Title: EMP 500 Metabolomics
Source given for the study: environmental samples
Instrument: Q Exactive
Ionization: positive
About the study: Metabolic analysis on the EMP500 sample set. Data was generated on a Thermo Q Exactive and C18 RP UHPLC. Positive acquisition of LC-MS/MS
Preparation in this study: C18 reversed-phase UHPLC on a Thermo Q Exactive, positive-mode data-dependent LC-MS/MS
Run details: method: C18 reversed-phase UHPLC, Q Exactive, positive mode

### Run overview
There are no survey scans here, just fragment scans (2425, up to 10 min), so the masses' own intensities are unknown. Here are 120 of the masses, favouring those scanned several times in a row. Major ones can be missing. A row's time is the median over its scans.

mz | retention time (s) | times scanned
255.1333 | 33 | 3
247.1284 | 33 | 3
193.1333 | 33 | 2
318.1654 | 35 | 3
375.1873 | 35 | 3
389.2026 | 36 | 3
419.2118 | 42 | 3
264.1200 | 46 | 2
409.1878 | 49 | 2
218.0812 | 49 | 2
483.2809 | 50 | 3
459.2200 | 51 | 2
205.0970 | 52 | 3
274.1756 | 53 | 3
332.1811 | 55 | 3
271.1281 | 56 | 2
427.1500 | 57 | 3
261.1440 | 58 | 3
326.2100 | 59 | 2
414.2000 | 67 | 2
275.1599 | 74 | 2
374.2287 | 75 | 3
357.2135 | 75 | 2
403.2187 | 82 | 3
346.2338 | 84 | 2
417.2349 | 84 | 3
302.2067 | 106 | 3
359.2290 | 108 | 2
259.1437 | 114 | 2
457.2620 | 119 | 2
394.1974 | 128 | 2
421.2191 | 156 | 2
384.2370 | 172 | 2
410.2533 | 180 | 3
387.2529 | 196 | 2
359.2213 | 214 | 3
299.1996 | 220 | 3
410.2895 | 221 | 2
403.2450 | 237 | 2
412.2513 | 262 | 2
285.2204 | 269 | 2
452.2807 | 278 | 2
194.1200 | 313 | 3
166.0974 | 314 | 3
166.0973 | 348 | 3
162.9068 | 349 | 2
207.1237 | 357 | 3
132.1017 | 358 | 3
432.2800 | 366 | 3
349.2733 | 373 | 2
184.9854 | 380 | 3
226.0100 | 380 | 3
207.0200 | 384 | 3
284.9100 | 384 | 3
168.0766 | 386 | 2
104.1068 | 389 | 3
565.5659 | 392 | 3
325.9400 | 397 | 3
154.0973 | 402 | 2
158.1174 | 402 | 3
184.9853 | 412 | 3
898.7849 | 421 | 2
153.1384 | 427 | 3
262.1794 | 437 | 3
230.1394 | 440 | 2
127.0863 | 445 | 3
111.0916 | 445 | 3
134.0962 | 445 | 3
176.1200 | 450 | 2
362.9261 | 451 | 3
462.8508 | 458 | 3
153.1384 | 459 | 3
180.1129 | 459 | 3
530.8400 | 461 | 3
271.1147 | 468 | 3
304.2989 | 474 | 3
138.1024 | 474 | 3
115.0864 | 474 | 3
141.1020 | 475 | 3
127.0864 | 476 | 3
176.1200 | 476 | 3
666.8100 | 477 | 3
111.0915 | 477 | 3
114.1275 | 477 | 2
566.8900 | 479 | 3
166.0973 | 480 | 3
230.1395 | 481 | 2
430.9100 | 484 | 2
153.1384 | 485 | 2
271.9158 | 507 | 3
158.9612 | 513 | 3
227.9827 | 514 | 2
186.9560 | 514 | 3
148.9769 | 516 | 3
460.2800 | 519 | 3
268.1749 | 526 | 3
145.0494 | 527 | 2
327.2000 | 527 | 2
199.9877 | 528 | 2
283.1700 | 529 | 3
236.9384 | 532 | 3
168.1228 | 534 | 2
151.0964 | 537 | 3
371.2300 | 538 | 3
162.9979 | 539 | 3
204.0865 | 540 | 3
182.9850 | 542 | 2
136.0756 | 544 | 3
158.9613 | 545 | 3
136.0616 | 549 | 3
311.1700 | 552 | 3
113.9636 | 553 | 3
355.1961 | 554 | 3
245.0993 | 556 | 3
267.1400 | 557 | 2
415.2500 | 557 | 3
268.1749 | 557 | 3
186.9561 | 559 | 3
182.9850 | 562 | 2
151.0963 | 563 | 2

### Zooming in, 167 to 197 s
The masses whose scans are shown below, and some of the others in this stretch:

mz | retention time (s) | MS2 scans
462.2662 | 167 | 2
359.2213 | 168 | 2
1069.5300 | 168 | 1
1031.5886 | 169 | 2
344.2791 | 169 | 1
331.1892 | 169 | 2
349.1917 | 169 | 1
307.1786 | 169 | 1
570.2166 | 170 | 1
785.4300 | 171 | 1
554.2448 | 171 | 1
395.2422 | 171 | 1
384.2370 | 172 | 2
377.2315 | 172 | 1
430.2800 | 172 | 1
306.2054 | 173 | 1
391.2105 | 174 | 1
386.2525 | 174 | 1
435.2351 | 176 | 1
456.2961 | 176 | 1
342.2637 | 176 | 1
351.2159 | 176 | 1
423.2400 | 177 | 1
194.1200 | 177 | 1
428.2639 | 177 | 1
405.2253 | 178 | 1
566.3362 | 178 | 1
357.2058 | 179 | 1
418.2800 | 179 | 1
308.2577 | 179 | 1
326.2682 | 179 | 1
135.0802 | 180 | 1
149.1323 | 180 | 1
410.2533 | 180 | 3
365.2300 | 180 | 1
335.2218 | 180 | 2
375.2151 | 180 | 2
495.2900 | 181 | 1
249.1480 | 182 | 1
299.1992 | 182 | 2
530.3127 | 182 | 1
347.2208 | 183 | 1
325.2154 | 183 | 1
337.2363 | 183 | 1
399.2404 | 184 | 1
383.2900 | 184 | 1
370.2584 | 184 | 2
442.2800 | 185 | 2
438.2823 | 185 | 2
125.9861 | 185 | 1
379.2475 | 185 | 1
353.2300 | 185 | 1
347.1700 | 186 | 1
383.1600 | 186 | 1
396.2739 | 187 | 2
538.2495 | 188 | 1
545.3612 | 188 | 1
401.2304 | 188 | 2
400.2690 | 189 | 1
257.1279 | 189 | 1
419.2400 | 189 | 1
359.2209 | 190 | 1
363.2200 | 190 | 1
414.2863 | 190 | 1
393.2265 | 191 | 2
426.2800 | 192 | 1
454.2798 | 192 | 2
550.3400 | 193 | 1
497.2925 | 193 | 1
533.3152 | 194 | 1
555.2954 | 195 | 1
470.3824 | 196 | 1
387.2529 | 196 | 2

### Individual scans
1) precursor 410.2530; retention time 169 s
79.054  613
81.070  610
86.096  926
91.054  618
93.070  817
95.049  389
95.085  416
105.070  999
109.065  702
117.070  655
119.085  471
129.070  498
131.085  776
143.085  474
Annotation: Composition C22H36NO6+; not identified further.
Peak assignments:
  79.054 C6H7+
  81.070 C6H9+
  91.054 C7H7+
  93.070 C7H9+
  95.049 C6H7O+
  95.085 C7H11+
  105.070 C8H9+
  109.065 C7H9O+
  117.070 C9H9+
  119.085 C9H11+
  129.070 C10H9+
  131.085 C10H11+
  143.085 C11H11+

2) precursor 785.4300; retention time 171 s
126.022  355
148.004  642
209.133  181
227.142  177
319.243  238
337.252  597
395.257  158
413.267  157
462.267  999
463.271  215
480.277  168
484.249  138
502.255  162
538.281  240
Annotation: No confident formula. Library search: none.

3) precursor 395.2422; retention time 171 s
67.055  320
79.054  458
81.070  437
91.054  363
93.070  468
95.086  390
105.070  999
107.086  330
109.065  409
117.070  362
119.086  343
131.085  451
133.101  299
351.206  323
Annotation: By mass alone: 133.101 C10H13+, 131.085 C10H11+, 119.086 C9H11+, 117.070 C9H9+, 109.065 C7H9O+, 107.086 C8H11+, 105.070 C8H9+, 95.086 C7H11+, 93.070 C7H9+, 91.054 C7H7+, 81.070 C6H9+, 79.054 C6H7+, 67.055 C5H7+. Commonly read as 91.054 (benzyl or tropylium), though other structures fit. No confident formula. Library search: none.

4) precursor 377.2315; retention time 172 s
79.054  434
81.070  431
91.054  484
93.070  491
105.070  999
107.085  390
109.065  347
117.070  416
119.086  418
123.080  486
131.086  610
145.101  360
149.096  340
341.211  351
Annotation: Likely formula C22H32O5 ([M+H]+, ion C22H33O5+).
Peak assignments:
  79.054 C6H7+
  81.070 C6H9+
  91.054 C7H7+
  93.070 C7H9+
  105.070 C8H9+
  107.085 C8H11+
  109.065 C7H9O+
  117.070 C9H9+
  119.086 C9H11+
  123.080 C8H11O+
  131.086 C10H11+
  145.101 C11H13+
  149.096 C10H13O+
  341.211 C22H29O3+

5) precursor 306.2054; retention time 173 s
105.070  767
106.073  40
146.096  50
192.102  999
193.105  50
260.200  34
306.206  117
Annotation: Likely formula C18H27NO3 ([M+H]+, ion C18H28NO3+). Likely class: Carboxylic acids and derivatives.
Peak assignments:
  105.070 C8H9+
  146.096 C10H12N+
  192.102 C11H14NO2+
  306.206 C18H28NO3+ precursor

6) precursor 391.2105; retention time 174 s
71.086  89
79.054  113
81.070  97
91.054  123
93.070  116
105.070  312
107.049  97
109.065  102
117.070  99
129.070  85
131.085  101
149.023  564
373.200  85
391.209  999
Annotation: Formula only (level 4): ion C22H31O6+; adduct uncertain.
Peak assignments:
  71.086 C5H11+
  79.054 C6H7+
  81.070 C6H9+
  91.054 C7H7+
  93.070 C7H9+
  105.070 C8H9+
  107.049 C7H7O+
  109.065 C7H9O+
  117.070 C9H9+
  129.070 C10H9+
  131.085 C10H11+
  149.023 C8H5O3+
  373.200 C22H29O5+
  391.209 C22H31O6+ precursor

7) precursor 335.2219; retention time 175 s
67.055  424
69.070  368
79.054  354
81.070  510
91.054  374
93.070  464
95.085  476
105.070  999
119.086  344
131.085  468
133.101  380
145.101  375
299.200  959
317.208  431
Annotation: Composition C20H31O4+; not identified further.
Peak assignments:
  67.055 C5H7+
  69.070 C5H9+
  79.054 C6H7+
  81.070 C6H9+
  91.054 C7H7+
  93.070 C7H9+
  95.085 C7H11+
  105.070 C8H9+
  119.086 C9H11+
  131.085 C10H11+
  133.101 C10H13+
  145.101 C11H13+
  299.200 C20H27O2+

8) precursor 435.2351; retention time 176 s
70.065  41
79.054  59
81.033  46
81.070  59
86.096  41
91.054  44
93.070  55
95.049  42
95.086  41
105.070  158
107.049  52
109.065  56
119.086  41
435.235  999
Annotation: By mass alone: 119.086 C9H11+, 109.065 C7H9O+, 107.049 C7H7O+, 105.070 C8H9+, 95.086 C7H11+, 95.049 C6H7O+, 93.070 C7H9+, 91.054 C7H7+, 86.096 C5H12N+, 81.070 C6H9+, 81.033 C5H5O+, 79.054 C6H7+, 70.065 C4H8N+. Commonly read as 91.054 (benzyl or tropylium), 86.096 (leucine or isoleucine immonium), 70.065 (proline immonium), though other structures fit. No confident formula. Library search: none.

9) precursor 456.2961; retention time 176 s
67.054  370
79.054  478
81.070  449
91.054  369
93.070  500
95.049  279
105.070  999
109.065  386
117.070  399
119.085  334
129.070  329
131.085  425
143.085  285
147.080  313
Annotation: Ion formula probably C24H42NO7+.
Peak assignments:
  67.054 C5H7+
  79.054 C6H7+
  81.070 C6H9+
  91.054 C7H7+
  93.070 C7H9+
  95.049 C6H7O+
  105.070 C8H9+
  109.065 C7H9O+
  117.070 C9H9+
  119.085 C9H11+
  129.070 C10H9+
  131.085 C10H11+
  143.085 C11H11+
  147.080 C10H11O+

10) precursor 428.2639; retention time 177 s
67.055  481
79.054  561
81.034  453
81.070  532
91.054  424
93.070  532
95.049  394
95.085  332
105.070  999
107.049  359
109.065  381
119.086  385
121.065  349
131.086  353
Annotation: Composition C22H38NO7+; not identified further.
Peak assignments:
  67.055 C5H7+
  79.054 C6H7+
  81.034 C5H5O+
  81.070 C6H9+
  91.054 C7H7+
  93.070 C7H9+
  95.049 C6H7O+
  95.085 C7H11+
  105.070 C8H9+
  107.049 C7H7O+
  109.065 C7H9O+
  119.086 C9H11+
  121.065 C8H9O+
  131.086 C10H11+

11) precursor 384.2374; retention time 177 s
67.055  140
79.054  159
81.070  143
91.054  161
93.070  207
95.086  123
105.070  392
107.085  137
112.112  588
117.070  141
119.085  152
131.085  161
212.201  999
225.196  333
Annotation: Composition C20H34NO6+; not identified further.
Peak assignments:
  67.055 C5H7+
  79.054 C6H7+
  81.070 C6H9+
  91.054 C7H7+
  93.070 C7H9+
  95.086 C7H11+
  105.070 C8H9+
  107.085 C8H11+
  117.070 C9H9+
  119.085 C9H11+
  131.085 C10H11+
  212.201 C13H26NO+

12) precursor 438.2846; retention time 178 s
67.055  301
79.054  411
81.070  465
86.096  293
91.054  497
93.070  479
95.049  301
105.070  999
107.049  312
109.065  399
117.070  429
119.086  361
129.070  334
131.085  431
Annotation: Composition C24H40NO6+; not identified further.
Peak assignments:
  67.055 C5H7+
  79.054 C6H7+
  81.070 C6H9+
  91.054 C7H7+
  93.070 C7H9+
  95.049 C6H7O+
  105.070 C8H9+
  107.049 C7H7O+
  109.065 C7H9O+
  117.070 C9H9+
  119.086 C9H11+
  129.070 C10H9+
  131.085 C10H11+

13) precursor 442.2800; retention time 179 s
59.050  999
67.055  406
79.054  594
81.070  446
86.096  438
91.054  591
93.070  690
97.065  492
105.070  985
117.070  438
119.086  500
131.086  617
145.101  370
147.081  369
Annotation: Composition C23H40NO7+; not identified further.
Peak assignments:
  59.050 C3H7O+
  67.055 C5H7+
  79.054 C6H7+
  81.070 C6H9+
  91.054 C7H7+
  93.070 C7H9+
  97.065 C6H9O+
  105.070 C8H9+
  117.070 C9H9+
  119.086 C9H11+
  131.086 C10H11+
  145.101 C11H13+
  147.081 C10H11O+

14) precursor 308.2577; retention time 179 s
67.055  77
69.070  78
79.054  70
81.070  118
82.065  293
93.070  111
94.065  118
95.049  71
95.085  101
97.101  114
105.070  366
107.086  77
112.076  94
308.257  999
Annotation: The ion is best explained as C19H34NO2+.
Peak assignments:
  67.055 C5H7+
  69.070 C5H9+
  79.054 C6H7+
  81.070 C6H9+
  82.065 C5H8N+
  93.070 C7H9+
  94.065 C6H8N+
  95.049 C6H7O+
  95.085 C7H11+
  97.101 C7H13+
  105.070 C8H9+
  107.086 C8H11+
  112.076 C6H10NO+
  308.257 C19H34NO2+ precursor

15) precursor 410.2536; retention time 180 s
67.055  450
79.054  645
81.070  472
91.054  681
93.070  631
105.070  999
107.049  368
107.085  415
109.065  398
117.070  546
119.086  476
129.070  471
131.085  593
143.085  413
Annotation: Likely formula C22H32O6 ([M+NH4]+, ion C22H36NO6+).
Peak assignments:
  67.055 C5H7+
  79.054 C6H7+
  81.070 C6H9+
  91.054 C7H7+
  93.070 C7H9+
  105.070 C8H9+
  107.049 C7H7O+
  107.085 C8H11+
  109.065 C7H9O+
  117.070 C9H9+
  119.086 C9H11+
  129.070 C10H9+
  131.085 C10H11+
  143.085 C11H11+

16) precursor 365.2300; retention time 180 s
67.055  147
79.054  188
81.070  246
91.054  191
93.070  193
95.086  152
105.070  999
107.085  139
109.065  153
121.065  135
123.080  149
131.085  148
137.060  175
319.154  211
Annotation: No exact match. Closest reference: Corticosterone, CC12CCC(=O)C=C1CCC1C2C(O)CC2(C)C(C(=O)CO)CCC12 ([M+H]+ 347.2217), shifted by +18.0106 (+H2O). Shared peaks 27, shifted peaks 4. That gives C21H33O5+. Treat the relationship as a lead only.
Peak assignments:
  67.055 C5H7+
  79.054 C6H7+
  81.070 C6H9+
  91.054 C7H7+
  93.070 C7H9+
  95.086 C7H11+
  105.070 C8H9+
  107.085 C8H11+
  109.065 C7H9O+
  121.065 C8H9O+
  123.080 C8H11O+
  131.085 C10H11+

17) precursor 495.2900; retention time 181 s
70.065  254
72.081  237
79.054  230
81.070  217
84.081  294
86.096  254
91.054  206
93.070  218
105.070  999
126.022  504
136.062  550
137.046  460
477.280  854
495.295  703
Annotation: Mass differences fit H2O to 477.280. By mass alone: 137.046 C5H5N4O+, 136.062 C5H6N5+, 105.070 C8H9+, 93.070 C7H9+, 91.054 C7H7+, 86.096 C5H12N+, 84.081 C5H10N+, 81.070 C6H9+, 79.054 C6H7+, 72.081 C4H10N+, 70.065 C4H8N+. Commonly read as 136.062 (protonated adenine), 91.054 (benzyl or tropylium), 86.096 (leucine or isoleucine immonium), though other structures fit. Tentative formulas, best first: C22H36N10NaO2+, score 0.08. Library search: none.

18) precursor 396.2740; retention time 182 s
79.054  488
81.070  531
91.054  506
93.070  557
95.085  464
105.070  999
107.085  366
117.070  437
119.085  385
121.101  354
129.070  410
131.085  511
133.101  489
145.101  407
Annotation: Composition C22H38NO5+; not identified further.
Peak assignments:
  79.054 C6H7+
  81.070 C6H9+
  91.054 C7H7+
  93.070 C7H9+
  95.085 C7H11+
  105.070 C8H9+
  107.085 C8H11+
  117.070 C9H9+
  119.085 C9H11+
  121.101 C9H13+
  129.070 C10H9+
  131.085 C10H11+
  133.101 C10H13+
  145.101 C11H13+

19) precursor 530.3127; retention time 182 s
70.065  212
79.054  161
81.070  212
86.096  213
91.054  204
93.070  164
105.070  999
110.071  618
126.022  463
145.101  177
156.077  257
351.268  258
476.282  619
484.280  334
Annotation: Likely formula C27H47NO7S ([M+H]+, ion C27H48NO7S+). This scan alone may not settle the call.
Peak assignments:
  70.065 C4H8N+
  79.054 C6H7+
  81.070 C6H9+
  86.096 C5H12N+
  91.054 C7H7+
  93.070 C7H9+
  105.070 C8H9+
  126.022 C2H8NO3S+
  145.101 C11H13+
  351.268 C25H35O+
  476.282 C27H42NO4S+
Candidates for C27H47NO7S [M+H]+, with the chance of each:
  CC(CCC(=O)NC(CO)CS(=O)(=O)O)C1CCC2C3CCC4CC(O)CCC4(C)C3CC(O)C12C 0.09
  CC(CCC(=O)NC(CO)CS(=O)(=O)O)C1CCC2C3C(O)CC4CC(O)CCC4(C)C3CCC12C (in silico) 0.08
  CC(CCC(=O)NCC(O)CS(=O)(=O)O)C1CCC2C3C(O)CC4CC(O)CCC4(C)C3CCC12C (in silico) 0.03
  something else 0.80

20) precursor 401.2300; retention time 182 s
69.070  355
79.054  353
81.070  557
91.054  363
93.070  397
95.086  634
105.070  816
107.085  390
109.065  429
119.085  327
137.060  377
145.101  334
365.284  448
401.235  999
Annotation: By mass alone: 145.101 C11H13+, 119.085 C9H11+, 109.065 C7H9O+, 107.085 C8H11+, 105.070 C8H9+, 95.086 C7H11+, 93.070 C7H9+, 91.054 C7H7+, 81.070 C6H9+, 79.054 C6H7+, 69.070 C5H9+. Commonly read as 91.054 (benzyl or tropylium), though other structures fit. Tentative formulas, best first: C24H33O5+, score 0.22. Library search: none.

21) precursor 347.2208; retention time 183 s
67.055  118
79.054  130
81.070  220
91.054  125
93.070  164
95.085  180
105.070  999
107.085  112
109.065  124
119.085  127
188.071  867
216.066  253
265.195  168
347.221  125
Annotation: Likely formula C21H30O4 ([M+H]+, ion C21H31O4+).
Peak assignments:
  67.055 C5H7+
  79.054 C6H7+
  81.070 C6H9+
  91.054 C7H7+
  93.070 C7H9+
  95.085 C7H11+
  105.070 C8H9+
  107.085 C8H11+
  109.065 C7H9O+
  119.085 C9H11+
  265.195 C20H25+
  347.221 C21H31O4+ precursor
Candidates for C21H30O4 [M+H]+, with the chance of each:
  Corticosterone, CC12CCC(=O)C=C1CCC1C2C(O)CC2(C)C(C(=O)CO)CCC12 0.12
  O=C(O)CC1(O)CCCC(C=CC(O)CCCCc2ccccc2)C1 0.03
  something else 0.85

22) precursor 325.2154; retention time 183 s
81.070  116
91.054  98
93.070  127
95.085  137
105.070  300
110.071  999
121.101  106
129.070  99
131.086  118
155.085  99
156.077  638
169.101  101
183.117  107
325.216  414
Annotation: Composition C22H29O2+; not identified further.

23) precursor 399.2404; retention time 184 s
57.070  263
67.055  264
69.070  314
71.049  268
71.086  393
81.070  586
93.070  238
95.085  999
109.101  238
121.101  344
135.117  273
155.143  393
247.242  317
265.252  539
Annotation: By mass alone: 155.143 C10H19O+, 135.117 C10H15+, 121.101 C9H13+, 109.101 C8H13+, 95.085 C7H11+, 93.070 C7H9+, 81.070 C6H9+, 71.086 C5H11+, 71.049 C4H7O+, 69.070 C5H9+, 67.055 C5H7+, 57.070 C4H9+. No confident formula. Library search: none.

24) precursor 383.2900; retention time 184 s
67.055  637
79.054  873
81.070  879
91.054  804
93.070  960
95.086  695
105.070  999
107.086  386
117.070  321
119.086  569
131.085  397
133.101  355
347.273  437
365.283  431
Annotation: Ion formula probably C21H39N2O4+. Another ion of the same compound would help confirm this.
Peak assignments:
  67.055 C5H7+
  79.054 C6H7+
  81.070 C6H9+
  91.054 C7H7+
  93.070 C7H9+
  95.086 C7H11+
  105.070 C8H9+
  107.086 C8H11+
  117.070 C9H9+
  119.086 C9H11+
  131.085 C10H11+
  133.101 C10H13+

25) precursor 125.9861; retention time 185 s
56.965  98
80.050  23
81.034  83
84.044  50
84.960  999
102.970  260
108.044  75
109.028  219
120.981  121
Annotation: Likely calcium adduct ion: CaC3H4NO2+.

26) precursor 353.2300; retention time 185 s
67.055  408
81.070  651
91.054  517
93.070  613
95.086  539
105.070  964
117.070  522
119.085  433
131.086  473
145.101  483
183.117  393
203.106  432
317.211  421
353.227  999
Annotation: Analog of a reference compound (CC1C2=CC(=O)OC2(O)CC2C1C(O)CC1C(C)(CO)CCCC21C); mass difference +2.0157, +H2. (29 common, 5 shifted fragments) Formula C20H32O5, [M+H]+. The link is tentative.
Peak assignments:
  67.055 C5H7+
  81.070 C6H9+
  91.054 C7H7+
  93.070 C7H9+
  95.086 C7H11+
  105.070 C8H9+
  117.070 C9H9+
  119.085 C9H11+
  131.086 C10H11+
  145.101 C11H13+
  183.117 C14H15+

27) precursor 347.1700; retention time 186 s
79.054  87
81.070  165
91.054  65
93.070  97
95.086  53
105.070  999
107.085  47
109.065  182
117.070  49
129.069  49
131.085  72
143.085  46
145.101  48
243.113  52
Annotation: Tentative formulas, best first: C16H27O8+, score 0.85; C17H31O3S2+, score 0.10. If right, neutral C16H26O8, [M+H]+. Under C16H27O8+: assigned product ions: 145.101 C11H13+, 143.085 C11H11+, 131.085 C10H11+, 129.069 C10H9+, 117.070 C9H9+, 109.065 C7H9O+, 107.085 C8H11+, 105.070 C8H9+, 95.086 C7H11+, 93.070 C7H9+, 91.054 C7H7+, 81.070 C6H9+, 79.054 C6H7+. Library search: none.

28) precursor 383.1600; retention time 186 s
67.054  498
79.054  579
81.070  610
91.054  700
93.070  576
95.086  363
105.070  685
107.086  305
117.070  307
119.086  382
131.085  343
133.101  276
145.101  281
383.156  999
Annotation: By mass alone: 145.101 C11H13+, 133.101 C10H13+, 131.085 C10H11+, 119.086 C9H11+, 117.070 C9H9+, 107.086 C8H11+, 105.070 C8H9+, 95.086 C7H11+, 93.070 C7H9+, 91.054 C7H7+, 81.070 C6H9+, 79.054 C6H7+, 67.054 C5H7+. Commonly read as 91.054 (benzyl or tropylium), though other structures fit. No confident formula. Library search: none.

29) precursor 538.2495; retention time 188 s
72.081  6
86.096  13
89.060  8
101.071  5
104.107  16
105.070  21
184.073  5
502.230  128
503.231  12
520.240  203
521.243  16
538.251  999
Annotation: Mass differences fit H2O to 520.240, 2 H2O to 502.230. By mass alone: 105.070 C8H9+, 104.107 C5H14NO+, 86.096 C5H12N+. No confident formula. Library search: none.

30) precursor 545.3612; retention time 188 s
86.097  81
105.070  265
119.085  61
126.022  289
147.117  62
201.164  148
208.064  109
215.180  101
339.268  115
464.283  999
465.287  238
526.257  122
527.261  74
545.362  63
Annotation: Likely formula C28H49NO6S ([M+NH4]+, ion C28H53N2O6S+). Likely class: Steroids and steroid derivatives.
Peak assignments:
  86.097 C5H12N+
  105.070 C8H9+
  119.085 C9H11+
  126.022 C2H8NO3S+
  147.117 C11H15+
  201.164 C15H21+
  208.064 C7H14NO4S+
  215.180 C16H23+
  464.283 C26H42NO4S+
  545.362 C28H53N2O6S+ precursor
Candidates for C28H49NO6S [M+NH4]+, with the chance of each:
  CCOC1CCC2(C)C(C1)CC(O)C1C2CCC2(C)C(C(C)CCC(=O)NCCS(=O)(=O)O)CCC12 0.07
  CCOC1CC2CC(O)CCC2(C)C2CCC3(C)C(C(C)CCC(=O)NCCS(=O)(=O)O)CCC3C12 0.06
  CCOS(=O)(=O)CCNC(=O)CCC(C)C1CCC2C3C(O)CC4CC(O)CCC4(C)C3CCC12C 0.05
  COC1CCC2(C)C(C1)CC(OC)C1C2CCC2(C)C(C(C)CCC(=O)NCCS(=O)(=O)O)CCC12 0.03
  something else 0.79

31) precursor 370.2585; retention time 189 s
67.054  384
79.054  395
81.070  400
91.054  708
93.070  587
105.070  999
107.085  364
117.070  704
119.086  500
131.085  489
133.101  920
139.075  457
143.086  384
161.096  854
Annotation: Level 3: related to the [M+NH4]+ ion of 7-hydroxy-1,4a-dimethyl-9-oxo-7-propan-2-yl-2,3,4,4b,5,6,10,10a-octahydrophenanthrene-1-carboxylic acid, CC(C)C1(O)C=C2C(=O)CC3C(C)(C(=O)O)CCCC3(C)C2CC1, with +H2O (+18.0106 Da). 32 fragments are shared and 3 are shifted. Ion formula C20H36NO5+. The formula is firmer than the structure.
Peak assignments:
  67.054 C5H7+
  79.054 C6H7+
  81.070 C6H9+
  91.054 C7H7+
  93.070 C7H9+
  105.070 C8H9+
  107.085 C8H11+
  117.070 C9H9+
  119.086 C9H11+
  131.085 C10H11+
  133.101 C10H13+
  139.075 C8H11O2+
  143.086 C11H11+
  161.096 C11H13O+

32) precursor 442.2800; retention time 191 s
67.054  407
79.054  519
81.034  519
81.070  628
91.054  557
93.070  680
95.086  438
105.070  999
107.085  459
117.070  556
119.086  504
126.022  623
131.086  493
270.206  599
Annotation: Composition C23H40NO7+; not identified further.
Peak assignments:
  67.054 C5H7+
  79.054 C6H7+
  81.034 C5H5O+
  81.070 C6H9+
  91.054 C7H7+
  93.070 C7H9+
  95.086 C7H11+
  105.070 C8H9+
  107.085 C8H11+
  117.070 C9H9+
  119.086 C9H11+
  131.086 C10H11+
  270.206 C15H28NO3+

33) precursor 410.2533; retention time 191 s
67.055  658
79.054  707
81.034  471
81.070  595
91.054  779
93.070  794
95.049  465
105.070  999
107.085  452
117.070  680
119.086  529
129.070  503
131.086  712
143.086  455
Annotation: Composition C22H36NO6+; not identified further.
Peak assignments:
  67.055 C5H7+
  79.054 C6H7+
  81.034 C5H5O+
  81.070 C6H9+
  91.054 C7H7+
  93.070 C7H9+
  95.049 C6H7O+
  105.070 C8H9+
  107.085 C8H11+
  117.070 C9H9+
  119.086 C9H11+
  129.070 C10H9+
  131.086 C10H11+
  143.086 C11H11+

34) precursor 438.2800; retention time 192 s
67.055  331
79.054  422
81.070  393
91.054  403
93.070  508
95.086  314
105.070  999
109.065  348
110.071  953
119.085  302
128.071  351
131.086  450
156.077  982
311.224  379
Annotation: By mass alone: 156.077 C6H10N3O2+, 131.086 C10H11+, 128.071 C6H10NO2+, 119.085 C9H11+, 110.071 C5H8N3+, 109.065 C7H9O+, 105.070 C8H9+, 95.086 C7H11+, 93.070 C7H9+, 91.054 C7H7+, 81.070 C6H9+, 79.054 C6H7+, 67.055 C5H7+. Commonly read as 110.071 (histidine immonium), 91.054 (benzyl or tropylium), though other structures fit. No confident formula. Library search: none.

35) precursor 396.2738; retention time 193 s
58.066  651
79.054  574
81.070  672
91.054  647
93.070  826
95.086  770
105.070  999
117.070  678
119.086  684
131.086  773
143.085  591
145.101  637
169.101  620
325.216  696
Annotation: Composition C22H38NO5+; not identified further.
Peak assignments:
  79.054 C6H7+
  81.070 C6H9+
  91.054 C7H7+
  93.070 C7H9+
  95.086 C7H11+
  105.070 C8H9+
  117.070 C9H9+
  119.086 C9H11+
  131.086 C10H11+
  143.085 C11H11+
  145.101 C11H13+
  169.101 C13H13+
  325.216 C22H29O2+

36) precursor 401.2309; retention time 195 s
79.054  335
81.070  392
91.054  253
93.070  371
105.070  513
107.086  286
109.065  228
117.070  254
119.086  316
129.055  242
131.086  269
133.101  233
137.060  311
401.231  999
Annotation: Likely formula C24H32O5 ([M+H]+, ion C24H33O5+).
Peak assignments:
  79.054 C6H7+
  81.070 C6H9+
  91.054 C7H7+
  93.070 C7H9+
  105.070 C8H9+
  107.086 C8H11+
  109.065 C7H9O+
  117.070 C9H9+
  119.086 C9H11+
  129.055 C6H9O3+
  131.086 C10H11+
  133.101 C10H13+
  137.060 C8H9O2+
  401.231 C24H33O5+ precursor

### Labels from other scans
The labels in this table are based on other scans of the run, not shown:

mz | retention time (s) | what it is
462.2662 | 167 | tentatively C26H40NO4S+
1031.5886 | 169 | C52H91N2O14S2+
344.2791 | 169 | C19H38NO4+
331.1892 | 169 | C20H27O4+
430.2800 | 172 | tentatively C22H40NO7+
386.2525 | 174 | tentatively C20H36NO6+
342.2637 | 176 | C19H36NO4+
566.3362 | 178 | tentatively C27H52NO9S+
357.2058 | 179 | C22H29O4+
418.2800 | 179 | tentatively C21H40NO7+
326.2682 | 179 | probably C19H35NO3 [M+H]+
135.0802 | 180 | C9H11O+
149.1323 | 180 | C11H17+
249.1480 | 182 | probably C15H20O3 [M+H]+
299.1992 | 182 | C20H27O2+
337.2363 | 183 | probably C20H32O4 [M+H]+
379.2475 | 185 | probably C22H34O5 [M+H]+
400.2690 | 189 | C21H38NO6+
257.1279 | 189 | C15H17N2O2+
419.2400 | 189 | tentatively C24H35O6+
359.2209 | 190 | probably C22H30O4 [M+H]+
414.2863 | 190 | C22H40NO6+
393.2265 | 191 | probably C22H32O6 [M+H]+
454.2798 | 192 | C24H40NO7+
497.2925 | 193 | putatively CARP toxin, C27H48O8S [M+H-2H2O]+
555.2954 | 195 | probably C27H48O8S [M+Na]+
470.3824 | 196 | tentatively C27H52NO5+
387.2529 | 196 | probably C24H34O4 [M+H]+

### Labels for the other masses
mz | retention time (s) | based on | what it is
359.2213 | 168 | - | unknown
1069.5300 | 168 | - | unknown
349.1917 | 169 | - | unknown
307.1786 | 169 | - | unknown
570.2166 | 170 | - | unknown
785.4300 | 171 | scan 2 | unknown
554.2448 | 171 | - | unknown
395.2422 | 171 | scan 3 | unknown
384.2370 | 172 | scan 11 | C20H34NO6+
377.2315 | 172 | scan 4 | probably C22H32O5 [M+H]+
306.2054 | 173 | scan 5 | probably C18H27NO3 [M+H]+
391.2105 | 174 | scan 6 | C22H31O6+
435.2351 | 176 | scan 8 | unknown
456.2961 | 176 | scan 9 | tentatively C24H42NO7+
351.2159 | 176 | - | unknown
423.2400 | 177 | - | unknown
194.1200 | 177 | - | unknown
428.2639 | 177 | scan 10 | C22H38NO7+
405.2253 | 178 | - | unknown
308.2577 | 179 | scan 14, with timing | probably [M+H-H2O]+ of the molecule that gives 326.2682 (C19H35NO3)
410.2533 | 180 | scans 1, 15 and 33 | probably C22H32O6 [M+NH4]+
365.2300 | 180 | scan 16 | C21H33O5+
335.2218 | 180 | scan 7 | C20H31O4+
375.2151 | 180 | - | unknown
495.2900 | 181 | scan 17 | unknown
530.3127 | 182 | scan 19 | probably C27H47NO7S [M+H]+
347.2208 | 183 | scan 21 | probably C21H30O4 [M+H]+
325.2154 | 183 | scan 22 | probably C22H29O2+
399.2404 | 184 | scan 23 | unknown
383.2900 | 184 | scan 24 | tentatively C21H39N2O4+
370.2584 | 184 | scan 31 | C20H36NO5+
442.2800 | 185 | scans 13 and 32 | C23H40NO7+
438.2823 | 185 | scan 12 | C24H40NO6+
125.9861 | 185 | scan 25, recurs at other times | probably a calcium adduct ion (perhaps background, or a peak's tail)
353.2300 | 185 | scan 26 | probably C20H32O5 [M+H]+
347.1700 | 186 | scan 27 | unknown
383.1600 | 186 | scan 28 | unknown
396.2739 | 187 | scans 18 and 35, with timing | probably [M+NH4]+ of the molecule that gives 379.2475 (C22H34O5)
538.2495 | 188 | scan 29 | unknown
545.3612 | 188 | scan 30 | probably C28H49NO6S [M+NH4]+
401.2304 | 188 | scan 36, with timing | probably C24H32O5 [M+H]+, though it may just be [M+Na]+ of the molecule that gives 379.2475 (C22H34O5)
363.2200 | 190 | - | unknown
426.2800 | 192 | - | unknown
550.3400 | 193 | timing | probably [M+NH4]+ of the molecule that gives 497.2925 (putatively CARP toxin)
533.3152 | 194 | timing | probably [M+H]+ of the molecule that gives 497.2925 (putatively CARP toxin)

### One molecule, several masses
- At 179 s, 2 masses probably come from one molecule, C19H35NO3: 326.2682 [M+H]+ and 308.2577 [M+H-H2O]+.
- At 185 s, 2 masses probably come from one molecule, C22H34O5: 379.2475 [M+H]+ and 396.2739 [M+NH4]+.
- At 193 s, 3 masses probably come from one molecule, putatively CARP toxin (C27H48O8S): 497.2925 [M+H-2H2O]+, 533.3152 [M+H]+ and 550.3400 [M+NH4]+.